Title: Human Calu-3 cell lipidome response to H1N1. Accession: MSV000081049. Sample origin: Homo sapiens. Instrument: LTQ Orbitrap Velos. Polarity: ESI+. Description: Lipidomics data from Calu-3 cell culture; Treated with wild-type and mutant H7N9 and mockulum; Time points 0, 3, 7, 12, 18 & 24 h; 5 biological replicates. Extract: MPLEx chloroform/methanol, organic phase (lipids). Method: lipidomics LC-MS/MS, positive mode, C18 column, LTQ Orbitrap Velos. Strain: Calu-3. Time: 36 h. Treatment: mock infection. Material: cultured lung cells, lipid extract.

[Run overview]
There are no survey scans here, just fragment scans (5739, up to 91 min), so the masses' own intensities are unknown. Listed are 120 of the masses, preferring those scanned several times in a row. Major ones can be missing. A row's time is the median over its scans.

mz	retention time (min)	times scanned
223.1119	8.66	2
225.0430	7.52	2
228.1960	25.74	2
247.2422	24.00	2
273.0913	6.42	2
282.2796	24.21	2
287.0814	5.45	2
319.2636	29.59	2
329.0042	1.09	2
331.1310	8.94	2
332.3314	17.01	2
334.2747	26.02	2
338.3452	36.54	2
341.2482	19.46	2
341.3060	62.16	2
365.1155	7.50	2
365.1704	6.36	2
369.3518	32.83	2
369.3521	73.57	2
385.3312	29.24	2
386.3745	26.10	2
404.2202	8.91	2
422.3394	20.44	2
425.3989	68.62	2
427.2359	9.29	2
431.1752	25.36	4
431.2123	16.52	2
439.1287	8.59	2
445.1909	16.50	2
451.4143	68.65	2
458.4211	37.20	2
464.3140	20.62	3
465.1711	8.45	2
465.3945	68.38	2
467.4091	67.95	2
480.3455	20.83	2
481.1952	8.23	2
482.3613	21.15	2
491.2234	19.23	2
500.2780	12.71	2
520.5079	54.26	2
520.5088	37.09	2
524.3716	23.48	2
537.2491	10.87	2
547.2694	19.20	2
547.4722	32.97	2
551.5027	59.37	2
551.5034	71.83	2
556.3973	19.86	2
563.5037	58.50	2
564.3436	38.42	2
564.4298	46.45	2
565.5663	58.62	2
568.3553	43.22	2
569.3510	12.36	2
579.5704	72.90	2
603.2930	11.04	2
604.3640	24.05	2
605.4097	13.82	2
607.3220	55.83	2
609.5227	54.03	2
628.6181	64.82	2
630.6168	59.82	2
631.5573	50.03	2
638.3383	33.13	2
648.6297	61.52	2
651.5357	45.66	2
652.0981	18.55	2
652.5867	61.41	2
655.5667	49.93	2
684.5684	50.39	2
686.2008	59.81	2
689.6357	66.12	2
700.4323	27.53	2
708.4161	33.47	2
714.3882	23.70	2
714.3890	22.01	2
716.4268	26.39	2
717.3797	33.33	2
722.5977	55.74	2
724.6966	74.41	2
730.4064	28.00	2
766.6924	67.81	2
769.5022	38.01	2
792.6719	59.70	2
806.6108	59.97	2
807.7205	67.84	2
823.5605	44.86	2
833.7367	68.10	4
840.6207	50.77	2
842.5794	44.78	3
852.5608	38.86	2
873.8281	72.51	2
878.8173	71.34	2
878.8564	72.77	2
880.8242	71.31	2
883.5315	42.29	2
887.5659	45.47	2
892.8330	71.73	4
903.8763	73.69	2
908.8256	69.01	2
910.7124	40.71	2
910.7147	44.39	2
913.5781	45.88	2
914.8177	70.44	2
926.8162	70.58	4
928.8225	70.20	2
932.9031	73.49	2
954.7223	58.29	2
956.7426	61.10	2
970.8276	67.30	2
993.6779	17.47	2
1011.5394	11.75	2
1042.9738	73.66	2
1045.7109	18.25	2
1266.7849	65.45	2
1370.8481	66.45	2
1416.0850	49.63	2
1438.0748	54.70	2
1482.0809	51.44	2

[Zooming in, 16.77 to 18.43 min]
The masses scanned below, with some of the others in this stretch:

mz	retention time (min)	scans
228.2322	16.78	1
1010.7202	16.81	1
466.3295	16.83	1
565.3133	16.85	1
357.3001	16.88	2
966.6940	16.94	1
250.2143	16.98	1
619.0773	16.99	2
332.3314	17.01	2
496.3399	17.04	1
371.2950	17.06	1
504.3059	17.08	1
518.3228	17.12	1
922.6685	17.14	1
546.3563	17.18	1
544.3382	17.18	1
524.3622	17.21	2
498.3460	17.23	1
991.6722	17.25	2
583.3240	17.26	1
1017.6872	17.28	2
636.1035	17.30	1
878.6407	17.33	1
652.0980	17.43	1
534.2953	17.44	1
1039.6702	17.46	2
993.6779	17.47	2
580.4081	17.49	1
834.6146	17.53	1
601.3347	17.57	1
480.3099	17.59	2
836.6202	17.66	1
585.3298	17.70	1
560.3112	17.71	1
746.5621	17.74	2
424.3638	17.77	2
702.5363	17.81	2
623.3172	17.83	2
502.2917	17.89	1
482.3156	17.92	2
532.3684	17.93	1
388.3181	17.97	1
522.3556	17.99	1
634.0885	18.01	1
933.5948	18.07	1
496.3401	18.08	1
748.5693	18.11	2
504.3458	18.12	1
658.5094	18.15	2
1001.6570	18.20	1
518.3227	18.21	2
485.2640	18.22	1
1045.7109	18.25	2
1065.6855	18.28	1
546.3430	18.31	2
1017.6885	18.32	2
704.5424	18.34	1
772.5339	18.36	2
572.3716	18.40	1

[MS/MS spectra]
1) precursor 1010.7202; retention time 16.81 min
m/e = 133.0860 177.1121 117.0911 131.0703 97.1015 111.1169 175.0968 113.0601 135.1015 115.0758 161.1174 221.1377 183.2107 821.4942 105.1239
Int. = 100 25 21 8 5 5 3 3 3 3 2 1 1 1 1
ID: Fragments with one fitting formula: 133.0860 C6H13O3+, 131.0703 C6H11O3+, 117.0911 C6H13O2+, 97.1015 C7H13+. Often a marker: 133.0860 (polyethylene glycol unit); isomers are possible.

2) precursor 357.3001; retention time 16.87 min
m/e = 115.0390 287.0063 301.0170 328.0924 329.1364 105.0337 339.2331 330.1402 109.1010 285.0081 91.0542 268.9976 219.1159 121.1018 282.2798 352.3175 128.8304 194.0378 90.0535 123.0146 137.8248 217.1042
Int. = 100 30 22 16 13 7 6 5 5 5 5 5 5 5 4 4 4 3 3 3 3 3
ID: C21H41O4+; most likely C21H40O4 as [M+H]+. No structure assigned. Estimated probability 0.88.
Annotated peaks: m/z 91.0542 C7H7+; m/z 105.0337 C7H5O+; m/z 109.1010 C8H13+; m/z 115.0390 C5H7O3+; m/z 121.1018 C9H13+

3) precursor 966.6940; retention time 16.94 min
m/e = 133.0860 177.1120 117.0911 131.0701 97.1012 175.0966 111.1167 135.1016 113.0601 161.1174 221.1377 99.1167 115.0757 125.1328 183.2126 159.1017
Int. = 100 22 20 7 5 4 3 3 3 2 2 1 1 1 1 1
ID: C47H100NO18+; most likely C47H96O18 as [M+NH4]+. No structure assigned. Estimated probability 0.77.
Annotated peaks: m/z 97.1012 C7H13+; m/z 117.0911 C6H13O2+; m/z 131.0701 C6H11O3+; m/z 133.0860 C6H13O3+; m/z 177.1120 C8H17O4+

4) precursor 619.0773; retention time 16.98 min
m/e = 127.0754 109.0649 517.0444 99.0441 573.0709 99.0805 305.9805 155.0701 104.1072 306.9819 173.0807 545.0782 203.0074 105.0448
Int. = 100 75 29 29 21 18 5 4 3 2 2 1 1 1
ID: Precursor loses CH2O2 to 573.0709. Fragments with one fitting formula: 127.0754 C7H11O2+, 109.0649 C7H9O+, 99.0805 C6H11O+, 99.0441 C5H7O2+.

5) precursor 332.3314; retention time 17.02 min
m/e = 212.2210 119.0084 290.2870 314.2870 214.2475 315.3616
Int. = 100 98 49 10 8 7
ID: Ion formula C23H42N+; adduct and structure open. This scan alone may not settle the call.

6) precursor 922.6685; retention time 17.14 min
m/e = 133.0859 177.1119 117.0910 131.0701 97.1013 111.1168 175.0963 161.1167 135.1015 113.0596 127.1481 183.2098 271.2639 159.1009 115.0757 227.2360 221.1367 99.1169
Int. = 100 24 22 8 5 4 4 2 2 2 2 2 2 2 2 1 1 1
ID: Best ion formula, uncertain: C45H96NO17+. Estimated probability 0.66.
Ranked candidates for C45H92O17 [M+NH4]+: CCCCCCCCCCCCCOCCOCCOCCOCCOCCOCCOCCOCCOCCOCCOCCOCCOCCOCCOCCOCCO 0.42; CC(C)CCCCCCCCCCOCCOCCOCCOCCOCCOCCOCCOCCOCCOCCOCCOCCOCCOCCOCCOCCO 0.06; other 0.52
Annotated peaks: m/z 97.1013 C7H13+; m/z 111.1168 C8H15+; m/z 117.0910 C6H13O2+; m/z 131.0701 C6H11O3+; m/z 133.0859 C6H13O3+; m/z 177.1119 C8H17O4+

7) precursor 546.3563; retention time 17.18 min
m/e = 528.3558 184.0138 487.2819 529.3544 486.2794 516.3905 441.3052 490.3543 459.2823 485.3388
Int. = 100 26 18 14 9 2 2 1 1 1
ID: Ion formula C28H53NO7P+; adduct and structure open. This scan alone may not settle the call. Some main peaks are unassigned, so the spectrum may be mixed.

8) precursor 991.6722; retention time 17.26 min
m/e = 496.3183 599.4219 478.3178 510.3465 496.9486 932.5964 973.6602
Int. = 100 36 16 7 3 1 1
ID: Ion formula C48H101N2O14P2+; adduct and structure open. This scan alone may not settle the call. Estimated probability 0.97.
Annotated peaks: m/z 478.3178 C27H44NO6+; m/z 496.3183 C27H47NO5P+; m/z 510.3465 C25H54NO5P2+; m/z 599.4219 C30H65O7P2+

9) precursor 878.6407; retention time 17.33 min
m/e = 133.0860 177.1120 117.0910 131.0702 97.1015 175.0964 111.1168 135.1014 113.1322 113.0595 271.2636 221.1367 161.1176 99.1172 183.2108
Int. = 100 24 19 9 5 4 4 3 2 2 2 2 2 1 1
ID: Best ion formula, uncertain: C43H92NO16+. Estimated probability 0.61.
Ranked candidates for C43H88O16 [M+NH4]+: CCCCCCCCCCCCCOCCOCCOCCOCCOCCOCCOCCOCCOCCOCCOCCOCCOCCOCCOCCO 0.32; other 0.68
Annotated peaks: m/z 97.1015 C7H13+; m/z 117.0910 C6H13O2+; m/z 131.0702 C6H11O3+; m/z 133.0860 C6H13O3+; m/z 175.0964 C8H15O4+; m/z 177.1120 C8H17O4+

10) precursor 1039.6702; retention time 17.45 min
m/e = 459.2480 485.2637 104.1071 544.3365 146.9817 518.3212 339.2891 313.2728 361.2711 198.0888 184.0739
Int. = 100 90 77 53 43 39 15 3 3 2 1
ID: A weak lead: LPC 18:2, C26H50NO7P, [2M+H]+. This ion alone may not settle the call. Estimated probability 0.69.
Annotated peaks: m/z 104.1071 C5H14NO+; m/z 339.2891 C21H39O3+

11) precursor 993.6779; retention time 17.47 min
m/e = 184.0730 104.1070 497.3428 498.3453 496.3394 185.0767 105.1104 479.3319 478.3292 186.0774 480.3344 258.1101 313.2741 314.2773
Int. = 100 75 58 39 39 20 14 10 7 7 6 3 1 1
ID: Best ion formula, uncertain: C48H101N2O14P2+. What was isolated is the M+2 isotope of that ion. Estimated probability 0.54.

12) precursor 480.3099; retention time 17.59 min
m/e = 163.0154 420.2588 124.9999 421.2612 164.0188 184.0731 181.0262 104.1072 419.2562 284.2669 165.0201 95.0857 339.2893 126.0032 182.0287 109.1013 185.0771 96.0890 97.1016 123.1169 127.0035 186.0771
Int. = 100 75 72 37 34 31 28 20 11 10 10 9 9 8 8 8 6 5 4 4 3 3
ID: Best ion formula, uncertain: C23H47NO7P+. This scan alone may not settle the call. Estimated probability 0.69.
Annotated peaks: m/z 95.0857 C7H11+; m/z 97.1016 C7H13+; m/z 104.1072 C5H14NO+; m/z 109.1013 C8H13+; m/z 124.9999 C2H6O4P+; m/z 163.0154 C5H8O4P+; m/z 181.0262 C5H10O5P+; m/z 184.0731 C5H15NO4P+; m/z 339.2893 C21H39O3+; m/z 419.2562 C21H40O6P+ (C2H7NO lost)

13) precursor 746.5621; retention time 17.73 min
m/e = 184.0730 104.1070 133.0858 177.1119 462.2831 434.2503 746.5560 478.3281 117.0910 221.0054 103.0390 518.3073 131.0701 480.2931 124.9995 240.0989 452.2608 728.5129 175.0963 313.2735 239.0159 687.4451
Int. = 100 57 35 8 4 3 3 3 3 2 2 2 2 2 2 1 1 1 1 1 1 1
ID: Fragments with one fitting formula: 133.0858 C6H13O3+, 104.1070 C5H14NO+. Often a marker: 133.0858 (polyethylene glycol unit), 104.1070 (choline); isomers are possible.

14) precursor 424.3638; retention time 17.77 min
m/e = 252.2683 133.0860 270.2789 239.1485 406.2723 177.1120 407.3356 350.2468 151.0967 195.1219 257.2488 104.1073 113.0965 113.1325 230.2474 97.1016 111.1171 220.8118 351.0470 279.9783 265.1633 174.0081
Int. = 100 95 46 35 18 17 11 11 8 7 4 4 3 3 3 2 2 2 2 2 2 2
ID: Ion formula C22H50NO6+; adduct and structure open.

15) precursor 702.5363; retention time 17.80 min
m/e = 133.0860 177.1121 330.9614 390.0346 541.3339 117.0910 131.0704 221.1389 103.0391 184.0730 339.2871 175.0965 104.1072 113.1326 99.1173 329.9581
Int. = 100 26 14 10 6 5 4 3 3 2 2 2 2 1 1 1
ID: C35H76NO12+; most likely C35H72O12 as [M+NH4]+. No structure assigned. Estimated probability 0.95. Class: Organooxygen compounds.
Ranked candidates for C35H72O12 [M+NH4]+: CCCCCCCCCCCCCOCCOCCOCCOCCOCCOCCOCCOCCOCCOCCOCCO 0.15; CC(C)CCCCCCCCCCOCCOCCOCCOCCOCCOCCOCCOCCOCCOCCOCCO 0.11; other 0.74
Annotated peaks: m/z 117.0910 C6H13O2+; m/z 133.0860 C6H13O3+; m/z 177.1121 C8H17O4+

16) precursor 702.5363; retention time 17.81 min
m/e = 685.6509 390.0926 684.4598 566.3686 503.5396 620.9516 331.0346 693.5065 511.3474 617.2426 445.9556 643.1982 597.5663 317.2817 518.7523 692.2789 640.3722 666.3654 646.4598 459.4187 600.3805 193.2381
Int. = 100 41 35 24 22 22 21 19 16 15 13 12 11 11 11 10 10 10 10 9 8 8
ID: Ion formula C35H76NO12+; adduct and structure open. This scan alone may not settle the call.

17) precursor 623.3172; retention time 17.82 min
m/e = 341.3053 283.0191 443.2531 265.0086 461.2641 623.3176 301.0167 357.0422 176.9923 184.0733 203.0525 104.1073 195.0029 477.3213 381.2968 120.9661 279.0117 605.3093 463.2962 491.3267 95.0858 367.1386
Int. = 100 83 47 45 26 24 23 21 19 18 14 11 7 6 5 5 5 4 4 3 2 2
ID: A weak lead: LPI 18:0, C27H53O12P, [M+Na]+. Estimated probability 0.51.
Annotated peaks: m/z 176.9923 C3H7NaO5P+; m/z 195.0029 C3H9NaO6P+; m/z 203.0525 C6H12NaO6+; m/z 265.0086 C6H11NaO8P+; m/z 283.0191 C6H13NaO9P+; m/z 341.3053 C21H41O3+; m/z 381.2968 C21H42NaO4+; m/z 443.2531 C21H41NaO6P+; m/z 461.2641 C21H43NaO7P+; m/z 623.3176 precursor

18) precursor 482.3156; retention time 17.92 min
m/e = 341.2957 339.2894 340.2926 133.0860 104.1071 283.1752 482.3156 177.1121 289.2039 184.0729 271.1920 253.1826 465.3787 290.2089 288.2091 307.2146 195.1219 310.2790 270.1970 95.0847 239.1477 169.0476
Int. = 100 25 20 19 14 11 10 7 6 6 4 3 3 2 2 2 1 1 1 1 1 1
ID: Precursor loses C2H8NO4P to 341.2957. Fragments with one fitting formula: 133.0860 C6H13O3+, 104.1071 C5H14NO+. Often a marker: 133.0860 (polyethylene glycol unit); isomers are possible.

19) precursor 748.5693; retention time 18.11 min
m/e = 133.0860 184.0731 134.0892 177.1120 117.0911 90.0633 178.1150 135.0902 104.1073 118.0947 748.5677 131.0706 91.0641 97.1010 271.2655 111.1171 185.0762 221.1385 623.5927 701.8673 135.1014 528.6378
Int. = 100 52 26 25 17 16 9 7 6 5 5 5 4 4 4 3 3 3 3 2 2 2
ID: Fragments with one fitting formula: 133.0860 C6H13O3+, 117.0911 C6H13O2+, 104.1073 C5H14NO+. Often a marker: 133.0860 (polyethylene glycol unit); isomers are possible.

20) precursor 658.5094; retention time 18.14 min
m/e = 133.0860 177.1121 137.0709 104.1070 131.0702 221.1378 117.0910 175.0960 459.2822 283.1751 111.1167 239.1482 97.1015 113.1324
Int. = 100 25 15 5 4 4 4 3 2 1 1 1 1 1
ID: C33H72NO11+; most likely C33H68O11 as [M+NH4]+. No structure assigned. Estimated probability 0.95.
Ranked candidates for C33H68O11 [M+NH4]+: CC(C)CCCCCCCCCCOCCOCCOCCOCCOCCOCCOCCOCCOCCOCCO 0.24; C13-Alcohol-10-ethoxylate, CCCCCCCCCCCCCOCCOCCOCCOCCOCCOCCOCCOCCOCCOCCO 0.20; other 0.56
Annotated peaks: m/z 131.0702 C6H11O3+; m/z 133.0860 C6H13O3+; m/z 177.1121 C8H17O4+

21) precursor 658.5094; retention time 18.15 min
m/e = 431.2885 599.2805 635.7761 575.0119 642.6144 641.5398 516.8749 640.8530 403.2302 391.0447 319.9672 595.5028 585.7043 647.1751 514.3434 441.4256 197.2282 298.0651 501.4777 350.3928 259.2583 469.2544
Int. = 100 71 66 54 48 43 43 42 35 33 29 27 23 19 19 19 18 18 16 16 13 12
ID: Ion formula C33H72NO11+; adduct and structure open. This scan alone may not settle the call.

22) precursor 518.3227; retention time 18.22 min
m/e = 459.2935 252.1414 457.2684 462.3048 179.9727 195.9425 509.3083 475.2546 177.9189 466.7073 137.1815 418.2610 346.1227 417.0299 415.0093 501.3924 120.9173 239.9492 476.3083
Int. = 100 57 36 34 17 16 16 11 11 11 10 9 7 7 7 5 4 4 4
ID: Ion formula C24H50NNaO7P+; adduct and structure open. This scan alone may not settle the call. Some main peaks are unassigned, so the spectrum may be mixed.

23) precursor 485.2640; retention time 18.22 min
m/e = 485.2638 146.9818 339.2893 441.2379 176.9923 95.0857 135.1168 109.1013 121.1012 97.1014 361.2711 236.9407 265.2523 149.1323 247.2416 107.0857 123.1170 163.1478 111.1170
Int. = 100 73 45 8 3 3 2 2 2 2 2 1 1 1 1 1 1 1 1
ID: Best ion formula, uncertain: C23H43NaO7P+. Estimated probability 0.61.
Annotated peaks: m/z 95.0857 C7H11+; m/z 146.9818 C2H5NaO4P+; m/z 176.9923 C3H7NaO5P+; m/z 339.2893 C21H39O3+; m/z 441.2379 C21H39NaO6P+ (C2H4O lost); m/z 485.2638 precursor

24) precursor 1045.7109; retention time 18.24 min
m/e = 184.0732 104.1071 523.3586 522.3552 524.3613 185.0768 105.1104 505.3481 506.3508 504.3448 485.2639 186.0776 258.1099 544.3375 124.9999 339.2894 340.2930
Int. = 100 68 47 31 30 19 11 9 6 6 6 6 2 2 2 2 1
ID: Ion formula C52H105N2O14P2+; adduct and structure open. What was isolated is the M+2 isotope of that ion. Estimated probability 0.92.

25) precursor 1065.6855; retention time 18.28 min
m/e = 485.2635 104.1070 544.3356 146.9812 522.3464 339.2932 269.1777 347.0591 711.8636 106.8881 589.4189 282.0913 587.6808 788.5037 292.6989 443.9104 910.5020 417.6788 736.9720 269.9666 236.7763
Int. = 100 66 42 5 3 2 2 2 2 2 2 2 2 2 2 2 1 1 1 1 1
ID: Ion formula C52H104N2NaO14P2+; adduct and structure open. Estimated probability 0.99.
Annotated peaks: m/z 104.1070 C5H14NO+; m/z 146.9812 C2H5NaO4P+

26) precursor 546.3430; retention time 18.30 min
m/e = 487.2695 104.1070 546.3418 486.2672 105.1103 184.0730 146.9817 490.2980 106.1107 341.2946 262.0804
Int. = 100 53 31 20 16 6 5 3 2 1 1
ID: Precursor loses C3H9N to 487.2695. Fragments with one fitting formula: 104.1070 C5H14NO+. Often a marker: 104.1070 (choline); isomers are possible.

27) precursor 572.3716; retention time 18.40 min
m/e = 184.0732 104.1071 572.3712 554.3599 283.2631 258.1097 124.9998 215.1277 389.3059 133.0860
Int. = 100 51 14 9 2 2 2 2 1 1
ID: lysophosphatidylcholine; LPC 22:4; C30H54NO7P; [M+H]+.
Annotated peaks: m/z 104.1071 C5H14NO+; m/z 184.0732 C5H15NO4P+; m/z 554.3599 C30H53NO6P+ (H2O lost); m/z 572.3712 precursor

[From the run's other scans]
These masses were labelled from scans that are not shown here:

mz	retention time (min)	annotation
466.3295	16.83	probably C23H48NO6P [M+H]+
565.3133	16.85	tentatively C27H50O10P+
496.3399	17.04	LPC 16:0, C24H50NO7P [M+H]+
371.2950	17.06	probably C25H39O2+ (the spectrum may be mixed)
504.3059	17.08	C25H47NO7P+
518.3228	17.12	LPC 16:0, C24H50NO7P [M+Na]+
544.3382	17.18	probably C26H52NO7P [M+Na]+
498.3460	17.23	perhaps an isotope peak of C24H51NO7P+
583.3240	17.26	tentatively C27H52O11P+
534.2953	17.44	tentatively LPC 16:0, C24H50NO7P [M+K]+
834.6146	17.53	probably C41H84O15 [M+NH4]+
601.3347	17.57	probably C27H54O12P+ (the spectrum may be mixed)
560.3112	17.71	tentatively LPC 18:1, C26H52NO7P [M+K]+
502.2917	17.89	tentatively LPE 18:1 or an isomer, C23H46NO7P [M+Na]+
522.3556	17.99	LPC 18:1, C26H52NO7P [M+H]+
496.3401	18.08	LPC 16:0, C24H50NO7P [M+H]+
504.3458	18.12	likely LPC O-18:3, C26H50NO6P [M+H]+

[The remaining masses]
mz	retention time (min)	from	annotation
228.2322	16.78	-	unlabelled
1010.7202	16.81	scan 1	unlabelled
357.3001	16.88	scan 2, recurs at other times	probably C21H40O4 [M+H]+ (perhaps background, or a peak's tail)
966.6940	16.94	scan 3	probably C47H96O18 [M+NH4]+
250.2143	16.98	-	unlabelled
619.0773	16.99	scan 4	unlabelled
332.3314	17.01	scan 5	probably C23H42N+
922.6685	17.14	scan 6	tentatively C45H96NO17+
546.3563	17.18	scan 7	probably C28H53NO7P+ (the spectrum may be mixed)
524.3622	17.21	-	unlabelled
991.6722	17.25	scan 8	probably C48H101N2O14P2+
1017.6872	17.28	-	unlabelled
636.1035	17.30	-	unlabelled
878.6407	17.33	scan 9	tentatively C43H92NO16+
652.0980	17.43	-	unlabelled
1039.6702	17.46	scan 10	tentatively LPC 18:2, C26H50NO7P [2M+H]+
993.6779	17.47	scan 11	perhaps an isotope peak of C48H101N2O14P2+
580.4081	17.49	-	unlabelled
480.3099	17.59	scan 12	tentatively C23H47NO7P+
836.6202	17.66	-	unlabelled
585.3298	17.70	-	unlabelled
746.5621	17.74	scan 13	unlabelled
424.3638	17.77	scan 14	probably C22H50NO6+
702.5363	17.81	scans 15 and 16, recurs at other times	probably C35H72O12 [M+NH4]+ (perhaps background, or a peak's tail)
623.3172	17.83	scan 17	tentatively LPI 18:0, C27H53O12P [M+Na]+
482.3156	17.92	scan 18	unlabelled
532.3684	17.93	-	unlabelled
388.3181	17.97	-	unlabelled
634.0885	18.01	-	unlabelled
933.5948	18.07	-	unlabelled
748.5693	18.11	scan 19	unlabelled
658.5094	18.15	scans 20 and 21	probably C33H68O11 [M+NH4]+
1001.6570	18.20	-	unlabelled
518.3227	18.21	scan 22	probably C24H50NNaO7P+ (the spectrum may be mixed)
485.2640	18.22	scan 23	tentatively C23H43NaO7P+
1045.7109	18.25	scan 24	perhaps an isotope peak of C52H105N2O14P2+
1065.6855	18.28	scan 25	C52H104N2NaO14P2+
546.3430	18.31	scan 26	unlabelled
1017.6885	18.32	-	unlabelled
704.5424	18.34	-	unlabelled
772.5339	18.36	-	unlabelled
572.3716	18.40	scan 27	LPC 22:4, C30H54NO7P [M+H]+